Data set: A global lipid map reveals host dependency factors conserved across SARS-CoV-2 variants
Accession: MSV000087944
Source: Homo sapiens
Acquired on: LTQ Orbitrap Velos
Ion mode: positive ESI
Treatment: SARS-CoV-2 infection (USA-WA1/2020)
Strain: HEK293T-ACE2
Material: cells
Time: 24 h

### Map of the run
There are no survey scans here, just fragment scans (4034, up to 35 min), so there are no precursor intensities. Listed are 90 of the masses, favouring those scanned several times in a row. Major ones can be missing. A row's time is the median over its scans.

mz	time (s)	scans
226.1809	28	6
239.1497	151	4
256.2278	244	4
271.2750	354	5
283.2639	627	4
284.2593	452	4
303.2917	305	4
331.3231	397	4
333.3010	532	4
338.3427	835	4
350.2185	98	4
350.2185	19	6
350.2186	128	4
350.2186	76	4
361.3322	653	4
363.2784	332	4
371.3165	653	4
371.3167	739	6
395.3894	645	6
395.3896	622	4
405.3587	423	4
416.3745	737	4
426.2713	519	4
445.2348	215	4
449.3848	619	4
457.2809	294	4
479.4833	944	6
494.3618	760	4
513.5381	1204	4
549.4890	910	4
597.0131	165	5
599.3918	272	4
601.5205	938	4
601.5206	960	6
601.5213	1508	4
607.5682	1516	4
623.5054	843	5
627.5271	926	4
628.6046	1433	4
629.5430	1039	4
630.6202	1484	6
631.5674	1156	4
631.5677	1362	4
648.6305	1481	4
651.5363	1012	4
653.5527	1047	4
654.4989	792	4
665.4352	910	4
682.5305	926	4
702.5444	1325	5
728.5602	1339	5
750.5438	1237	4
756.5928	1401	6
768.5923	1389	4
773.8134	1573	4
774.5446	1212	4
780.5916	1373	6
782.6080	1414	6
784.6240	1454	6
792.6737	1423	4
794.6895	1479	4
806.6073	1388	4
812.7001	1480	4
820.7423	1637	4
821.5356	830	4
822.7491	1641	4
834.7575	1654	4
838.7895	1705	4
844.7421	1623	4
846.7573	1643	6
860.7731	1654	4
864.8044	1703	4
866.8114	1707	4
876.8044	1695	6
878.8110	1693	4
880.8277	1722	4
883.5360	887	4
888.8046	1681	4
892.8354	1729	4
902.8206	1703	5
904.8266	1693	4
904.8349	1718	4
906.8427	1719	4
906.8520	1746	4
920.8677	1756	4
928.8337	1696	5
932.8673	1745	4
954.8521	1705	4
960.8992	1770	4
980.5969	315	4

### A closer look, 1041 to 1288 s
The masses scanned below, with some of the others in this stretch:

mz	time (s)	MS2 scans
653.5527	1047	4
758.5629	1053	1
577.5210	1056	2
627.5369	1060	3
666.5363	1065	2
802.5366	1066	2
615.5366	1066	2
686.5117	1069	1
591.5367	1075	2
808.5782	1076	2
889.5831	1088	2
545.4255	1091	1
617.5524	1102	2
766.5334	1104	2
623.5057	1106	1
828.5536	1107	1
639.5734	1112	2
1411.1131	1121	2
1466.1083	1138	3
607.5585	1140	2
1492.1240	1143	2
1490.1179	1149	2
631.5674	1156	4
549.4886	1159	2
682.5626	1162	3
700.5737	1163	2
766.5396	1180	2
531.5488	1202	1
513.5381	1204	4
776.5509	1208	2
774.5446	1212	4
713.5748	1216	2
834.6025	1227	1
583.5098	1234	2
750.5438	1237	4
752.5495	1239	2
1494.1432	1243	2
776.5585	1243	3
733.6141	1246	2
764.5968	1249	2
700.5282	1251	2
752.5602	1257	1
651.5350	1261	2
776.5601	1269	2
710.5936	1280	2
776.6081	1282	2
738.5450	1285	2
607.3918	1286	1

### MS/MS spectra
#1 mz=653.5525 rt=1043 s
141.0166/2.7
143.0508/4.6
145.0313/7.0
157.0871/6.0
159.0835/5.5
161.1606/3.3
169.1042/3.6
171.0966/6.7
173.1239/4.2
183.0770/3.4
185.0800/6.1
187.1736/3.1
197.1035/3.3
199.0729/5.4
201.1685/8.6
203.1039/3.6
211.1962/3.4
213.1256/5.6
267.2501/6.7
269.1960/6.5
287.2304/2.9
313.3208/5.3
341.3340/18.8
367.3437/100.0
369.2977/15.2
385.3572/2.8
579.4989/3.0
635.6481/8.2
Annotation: Ion formula C43H73O4+; adduct and structure open. This scan alone may not settle the call. Some main peaks are unassigned, so the spectrum may be mixed.

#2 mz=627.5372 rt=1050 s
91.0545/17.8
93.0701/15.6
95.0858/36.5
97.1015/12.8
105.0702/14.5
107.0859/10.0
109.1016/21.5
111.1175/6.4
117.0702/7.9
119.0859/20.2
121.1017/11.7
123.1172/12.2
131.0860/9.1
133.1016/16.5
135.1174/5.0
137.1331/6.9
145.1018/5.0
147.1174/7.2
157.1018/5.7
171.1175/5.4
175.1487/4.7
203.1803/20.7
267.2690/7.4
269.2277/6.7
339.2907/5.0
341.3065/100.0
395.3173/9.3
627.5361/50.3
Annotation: Tentative composition C41H71O4+.
Peak assignments: 627.5361 C41H71O4+ (precursor); 395.3173 C24H43O4+; 341.3065 C21H41O3+; 339.2907 C21H39O3+; 269.2277 C20H29+; 267.2690 C18H35O+; 203.1803 C15H23+; 175.1487 C13H19+; 171.1175 C13H15+; 157.1018 C12H13+; 147.1174 C11H15+; 145.1018 C11H13+; 137.1331 C10H17+; 135.1174 C10H15+; 133.1016 C10H13+; 131.0860 C10H11+; 123.1172 C9H15+; 121.1017 C9H13+; 119.0859 C9H11+; 117.0702 C9H9+; 111.1175 C8H15+; 109.1016 C8H13+; 107.0859 C8H11+; 105.0702 C8H9+; 97.1015 C7H13+; 95.0858 C7H11+; 93.0701 C7H9+; 91.0545 C7H7+

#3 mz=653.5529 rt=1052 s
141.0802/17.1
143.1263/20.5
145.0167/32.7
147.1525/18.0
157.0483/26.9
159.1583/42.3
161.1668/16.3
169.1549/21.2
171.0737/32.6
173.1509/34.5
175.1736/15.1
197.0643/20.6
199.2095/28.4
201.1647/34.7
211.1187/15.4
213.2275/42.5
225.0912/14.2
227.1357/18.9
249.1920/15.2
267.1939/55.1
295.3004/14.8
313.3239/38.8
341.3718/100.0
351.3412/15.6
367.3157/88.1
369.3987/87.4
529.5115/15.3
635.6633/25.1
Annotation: Ion formula C43H73O4+; adduct and structure open. This scan alone may not settle the call. Some main peaks are unassigned, so the spectrum may be mixed.

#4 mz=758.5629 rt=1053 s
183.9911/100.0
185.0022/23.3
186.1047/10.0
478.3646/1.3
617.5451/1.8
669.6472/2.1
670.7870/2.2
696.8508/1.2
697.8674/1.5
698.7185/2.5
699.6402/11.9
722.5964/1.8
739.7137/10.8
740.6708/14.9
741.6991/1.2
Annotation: Tentative composition C42H79NO8P+. What was isolated is the M+2 isotope of that ion.

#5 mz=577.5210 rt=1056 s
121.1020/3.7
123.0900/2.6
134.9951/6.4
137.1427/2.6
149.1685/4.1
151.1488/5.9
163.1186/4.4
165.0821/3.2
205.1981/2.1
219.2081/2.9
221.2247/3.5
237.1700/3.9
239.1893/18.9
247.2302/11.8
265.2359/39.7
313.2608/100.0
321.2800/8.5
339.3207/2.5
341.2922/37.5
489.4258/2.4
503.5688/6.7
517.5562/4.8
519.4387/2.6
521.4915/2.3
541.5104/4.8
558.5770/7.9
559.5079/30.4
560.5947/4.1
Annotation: Tentative composition C37H69O4+. Some main peaks are unassigned, so the spectrum may be mixed.

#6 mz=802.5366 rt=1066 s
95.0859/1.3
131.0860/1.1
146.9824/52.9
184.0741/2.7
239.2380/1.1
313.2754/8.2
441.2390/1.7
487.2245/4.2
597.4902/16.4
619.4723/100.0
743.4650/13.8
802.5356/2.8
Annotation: C44H78NNaO8P+; most likely C44H78NO8P as [M+Na]+. No structure assigned. Class: Glycerophospholipids.
Peak assignments: 802.5356 C44H78NNaO8P+ (precursor); 743.4650 C41H69NaO8P+ (C3H9N lost); 487.2245 C25H37NaO6P+; 313.2754 C19H37O3+; 146.9824 C2H5NaO4P+

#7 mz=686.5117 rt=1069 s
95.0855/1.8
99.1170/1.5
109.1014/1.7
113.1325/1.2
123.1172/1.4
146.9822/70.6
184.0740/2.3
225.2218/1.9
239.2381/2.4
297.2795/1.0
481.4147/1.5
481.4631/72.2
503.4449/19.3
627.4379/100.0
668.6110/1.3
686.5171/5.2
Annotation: C36H74NNaO7P+; most likely C36H74NO7P as [M+Na]+. No structure assigned. Class: Glycerophospholipids.
Peak assignments: 686.5171 C36H74NNaO7P+ (precursor); 627.4379 C33H65NaO7P+ (C3H9N lost); 503.4449 C31H60NaO3+ (C5H14NO4P lost); 481.4631 C31H61O3+; 146.9822 C2H5NaO4P+

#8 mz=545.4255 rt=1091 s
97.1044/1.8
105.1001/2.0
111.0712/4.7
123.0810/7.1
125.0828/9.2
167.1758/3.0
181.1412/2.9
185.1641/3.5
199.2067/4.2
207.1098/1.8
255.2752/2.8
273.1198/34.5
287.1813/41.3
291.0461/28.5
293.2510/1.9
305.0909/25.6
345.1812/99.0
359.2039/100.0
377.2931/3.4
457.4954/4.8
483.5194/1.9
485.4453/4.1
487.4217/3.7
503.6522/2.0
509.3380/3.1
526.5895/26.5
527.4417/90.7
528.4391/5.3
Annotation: By mass alone: 125.0828 C5H9N4+, 123.0810 C8H11O+.

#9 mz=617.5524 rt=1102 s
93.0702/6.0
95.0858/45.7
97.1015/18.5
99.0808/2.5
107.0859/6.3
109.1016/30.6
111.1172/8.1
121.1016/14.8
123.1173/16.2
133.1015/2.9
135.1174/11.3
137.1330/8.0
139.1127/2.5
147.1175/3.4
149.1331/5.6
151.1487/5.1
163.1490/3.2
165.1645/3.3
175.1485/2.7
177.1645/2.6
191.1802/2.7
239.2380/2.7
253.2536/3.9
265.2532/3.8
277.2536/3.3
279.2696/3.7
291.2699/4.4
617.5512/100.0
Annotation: Ion formula C40H73O4+; adduct and structure open. Class: Glycerolipids.
Peak assignments: 617.5512 C40H73O4+ (precursor); 291.2699 C20H35O+; 279.2696 C19H35O+; 277.2536 C19H33O+; 265.2532 C18H33O+; 253.2536 C17H33O+; 239.2380 C16H31O+; 191.1802 C14H23+; 177.1645 C13H21+; 175.1485 C13H19+; 165.1645 C12H21+; 163.1490 C12H19+; 151.1487 C11H19+; 149.1331 C11H17+; 147.1175 C11H15+; 139.1127 C9H15O+; 137.1330 C10H17+; 135.1174 C10H15+; 133.1015 C10H13+; 123.1173 C9H15+; 121.1016 C9H13+; 111.1172 C8H15+; 109.1016 C8H13+; 107.0859 C8H11+; 99.0808 C6H11O+; 97.1015 C7H13+; 95.0858 C7H11+; 93.0702 C7H9+

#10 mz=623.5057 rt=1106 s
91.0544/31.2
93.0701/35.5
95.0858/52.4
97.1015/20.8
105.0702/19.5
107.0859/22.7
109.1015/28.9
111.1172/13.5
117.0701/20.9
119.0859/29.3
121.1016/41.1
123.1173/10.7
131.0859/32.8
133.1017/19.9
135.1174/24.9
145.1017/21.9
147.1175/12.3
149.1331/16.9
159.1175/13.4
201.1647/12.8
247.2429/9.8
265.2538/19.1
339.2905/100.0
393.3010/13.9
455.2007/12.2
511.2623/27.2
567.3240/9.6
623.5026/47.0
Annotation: Ion formula C41H67O4+; adduct and structure open. Class: Glycerolipids.
Peak assignments: 623.5026 C41H67O4+ (precursor); 393.3010 C24H41O4+; 339.2905 C21H39O3+; 265.2538 C18H33O+; 247.2429 C18H31+; 201.1647 C15H21+; 159.1175 C12H15+; 149.1331 C11H17+; 147.1175 C11H15+; 145.1017 C11H13+; 135.1174 C10H15+; 133.1017 C10H13+; 131.0859 C10H11+; 123.1173 C9H15+; 121.1016 C9H13+; 119.0859 C9H11+; 117.0701 C9H9+; 111.1172 C8H15+; 109.1015 C8H13+; 107.0859 C8H11+; 105.0702 C8H9+; 97.1015 C7H13+; 95.0858 C7H11+; 93.0701 C7H9+; 91.0544 C7H7+

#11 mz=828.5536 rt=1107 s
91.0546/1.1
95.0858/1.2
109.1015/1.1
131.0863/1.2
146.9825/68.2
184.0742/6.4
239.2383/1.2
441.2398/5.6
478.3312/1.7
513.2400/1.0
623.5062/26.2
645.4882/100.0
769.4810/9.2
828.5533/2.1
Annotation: C46H80NNaO8P+; most likely C46H80NO8P as [M+Na]+. No structure assigned. Class: Glycerophospholipids.
Peak assignments: 828.5533 C46H80NNaO8P+ (precursor); 769.4810 C43H71NaO8P+ (C3H9N lost); 146.9825 C2H5NaO4P+

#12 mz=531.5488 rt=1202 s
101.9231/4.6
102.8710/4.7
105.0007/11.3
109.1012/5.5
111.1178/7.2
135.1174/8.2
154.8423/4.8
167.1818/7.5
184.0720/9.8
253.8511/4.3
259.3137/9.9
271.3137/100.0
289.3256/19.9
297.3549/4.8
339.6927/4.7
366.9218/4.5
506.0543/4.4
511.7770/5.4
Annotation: By mass alone: 135.1174 C10H15+, 111.1178 C8H15+, 109.1012 C8H13+.

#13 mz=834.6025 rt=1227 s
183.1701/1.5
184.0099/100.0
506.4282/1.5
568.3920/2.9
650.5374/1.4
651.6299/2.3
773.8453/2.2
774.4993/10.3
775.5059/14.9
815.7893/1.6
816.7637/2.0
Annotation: Tentative composition C48H85NO8P+.

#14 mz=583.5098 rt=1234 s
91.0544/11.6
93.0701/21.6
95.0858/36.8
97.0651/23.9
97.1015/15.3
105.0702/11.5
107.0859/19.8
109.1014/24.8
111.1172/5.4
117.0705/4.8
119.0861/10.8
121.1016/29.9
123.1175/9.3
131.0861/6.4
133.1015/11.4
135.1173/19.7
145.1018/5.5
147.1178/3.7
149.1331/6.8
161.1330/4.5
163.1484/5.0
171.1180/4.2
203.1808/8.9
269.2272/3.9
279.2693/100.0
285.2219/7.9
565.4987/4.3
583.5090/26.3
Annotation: Tentative composition C39H67O3+.
Peak assignments: 583.5090 C39H67O3+ (precursor); 565.4987 C39H65O2+ (H2O lost); 285.2219 C20H29O+; 279.2693 C19H35O+; 203.1808 C15H23+; 171.1180 C13H15+; 163.1484 C12H19+; 161.1330 C12H17+; 149.1331 C11H17+; 145.1018 C11H13+; 135.1173 C10H15+; 133.1015 C10H13+; 131.0861 C10H11+; 123.1175 C9H15+; 121.1016 C9H13+; 119.0861 C9H11+; 117.0705 C9H9+; 111.1172 C8H15+; 109.1014 C8H13+; 107.0859 C8H11+; 105.0702 C8H9+; 97.1015 C7H13+; 97.0651 C6H9O+; 95.0858 C7H11+; 93.0701 C7H9+; 91.0544 C7H7+

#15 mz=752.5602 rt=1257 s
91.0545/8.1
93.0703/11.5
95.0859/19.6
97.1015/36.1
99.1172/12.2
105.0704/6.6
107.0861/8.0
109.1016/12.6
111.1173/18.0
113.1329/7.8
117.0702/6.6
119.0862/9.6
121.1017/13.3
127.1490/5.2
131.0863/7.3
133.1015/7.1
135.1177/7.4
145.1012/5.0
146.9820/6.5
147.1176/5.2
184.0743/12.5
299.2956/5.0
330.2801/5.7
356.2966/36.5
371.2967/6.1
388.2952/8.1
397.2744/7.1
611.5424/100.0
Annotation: Ion formula C43H79NO7P+; adduct and structure open. Class: Glycerophospholipids.
Peak assignments: 611.5424 C41H71O3+ (C2H8NO4P lost); 371.2967 C25H39O2+; 356.2966 C24H38NO+; 330.2801 C22H36NO+; 299.2956 C19H39O2+; 184.0743 C5H15NO4P+; 147.1176 C11H15+; 145.1012 C11H13+; 135.1177 C10H15+; 133.1015 C10H13+; 131.0863 C10H11+; 127.1490 C9H19+; 121.1017 C9H13+; 119.0862 C9H11+; 117.0702 C9H9+; 113.1329 C8H17+; 111.1173 C8H15+; 109.1016 C8H13+; 107.0861 C8H11+; 105.0704 C8H9+; 99.1172 C7H15+; 97.1015 C7H13+; 95.0859 C7H11+; 93.0703 C7H9+; 91.0545 C7H7+

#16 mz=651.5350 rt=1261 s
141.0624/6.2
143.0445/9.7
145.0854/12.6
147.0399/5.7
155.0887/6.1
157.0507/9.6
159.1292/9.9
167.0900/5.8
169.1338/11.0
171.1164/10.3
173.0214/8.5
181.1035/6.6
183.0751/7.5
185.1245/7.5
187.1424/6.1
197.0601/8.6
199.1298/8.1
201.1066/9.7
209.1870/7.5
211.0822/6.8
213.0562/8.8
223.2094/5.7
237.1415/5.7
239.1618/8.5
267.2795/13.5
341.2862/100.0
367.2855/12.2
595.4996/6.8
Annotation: C43H71O4+; most likely C43H72O5 as [M+H-H2O]+. No structure assigned. Class: Glycerolipids. This scan alone may not settle the call.
Peak assignments: 367.2855 C22H39O4+; 341.2862 C24H37O+; 213.0562 C13H9O3+; 197.0601 C13H9O2+; 157.0507 C7H9O4+

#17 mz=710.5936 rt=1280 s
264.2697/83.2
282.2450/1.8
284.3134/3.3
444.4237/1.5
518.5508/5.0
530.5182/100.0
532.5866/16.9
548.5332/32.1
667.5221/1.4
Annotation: Tentative composition C42H80NO7+.
Peak assignments: 548.5332 C40H68+•; 530.5182 C32H68NO4+ (C10H12O3 lost); 264.2697 C18H34N+

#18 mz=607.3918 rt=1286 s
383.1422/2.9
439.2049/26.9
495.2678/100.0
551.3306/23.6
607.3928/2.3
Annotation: C38H56O4P+; most likely C38H55O4P as [M+H]+. No structure assigned. Class: Organic phosphoric acids and derivatives.
Structure candidates for C38H55O4P [M+H]+, most likely first: CC(C)(C)c1ccc(OP(=O)(Oc2ccc(C(C)(C)C)cc2C(C)(C)C)Oc2ccc(C(C)(C)C)cc2C(C)(C)C)cc1 (in silico): 16%; (2-tert-butylphenyl) bis(2,4-ditert-butylphenyl) phosphate, CC(C)(C)c1ccc(OP(=O)(Oc2ccccc2C(C)(C)C)Oc2ccc(C(C)(C)C)cc2C(C)(C)C)c(C(C)(C)C)c1: 4%; none of these: 80%
Peak assignments: 607.3928 C38H56O4P+ (precursor); 551.3306 C34H48O4P+ (C4H8 lost); 495.2678 C30H40O4P+ (C8H16 lost); 439.2049 C26H32O4P+ (C12H24 lost)

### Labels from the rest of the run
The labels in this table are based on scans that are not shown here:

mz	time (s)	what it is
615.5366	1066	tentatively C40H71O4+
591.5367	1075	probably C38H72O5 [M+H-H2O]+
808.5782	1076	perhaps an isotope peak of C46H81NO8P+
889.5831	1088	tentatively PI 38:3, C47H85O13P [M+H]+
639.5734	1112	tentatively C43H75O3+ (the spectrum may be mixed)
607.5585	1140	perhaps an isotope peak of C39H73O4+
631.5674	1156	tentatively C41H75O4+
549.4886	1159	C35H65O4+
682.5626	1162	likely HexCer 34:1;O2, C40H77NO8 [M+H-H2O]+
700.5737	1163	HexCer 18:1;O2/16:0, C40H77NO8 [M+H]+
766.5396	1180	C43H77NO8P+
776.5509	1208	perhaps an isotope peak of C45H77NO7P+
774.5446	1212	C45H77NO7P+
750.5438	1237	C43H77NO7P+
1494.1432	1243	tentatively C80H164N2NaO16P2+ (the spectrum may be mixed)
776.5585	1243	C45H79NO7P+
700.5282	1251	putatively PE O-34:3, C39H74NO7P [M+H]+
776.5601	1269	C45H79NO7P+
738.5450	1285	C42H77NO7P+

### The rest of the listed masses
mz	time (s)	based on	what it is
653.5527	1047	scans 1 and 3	probably C43H73O4+ (the spectrum may be mixed)
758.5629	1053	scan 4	perhaps an isotope peak of C42H79NO8P+
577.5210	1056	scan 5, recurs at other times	tentatively C37H69O4+ (the spectrum may be mixed) (perhaps background, or a peak's tail)
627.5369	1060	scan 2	tentatively C41H71O4+
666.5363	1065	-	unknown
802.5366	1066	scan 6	probably C44H78NO8P [M+Na]+
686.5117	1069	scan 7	probably C36H74NO7P [M+Na]+
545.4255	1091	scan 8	unknown
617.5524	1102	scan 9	C40H73O4+
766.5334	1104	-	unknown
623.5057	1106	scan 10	C41H67O4+
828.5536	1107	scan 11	probably C46H80NO8P [M+Na]+
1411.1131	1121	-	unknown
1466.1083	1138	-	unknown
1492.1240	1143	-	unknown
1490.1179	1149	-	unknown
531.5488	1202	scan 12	unknown
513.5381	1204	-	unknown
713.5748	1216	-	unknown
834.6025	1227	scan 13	tentatively C48H85NO8P+
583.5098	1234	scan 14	tentatively C39H67O3+
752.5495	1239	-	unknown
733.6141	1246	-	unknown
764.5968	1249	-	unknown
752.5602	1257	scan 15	C43H79NO7P+
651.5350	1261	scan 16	probably C43H72O5 [M+H-H2O]+
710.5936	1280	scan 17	tentatively C42H80NO7+
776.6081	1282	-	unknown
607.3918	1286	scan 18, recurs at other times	probably C38H55O4P [M+H]+ (perhaps background, or a peak's tail)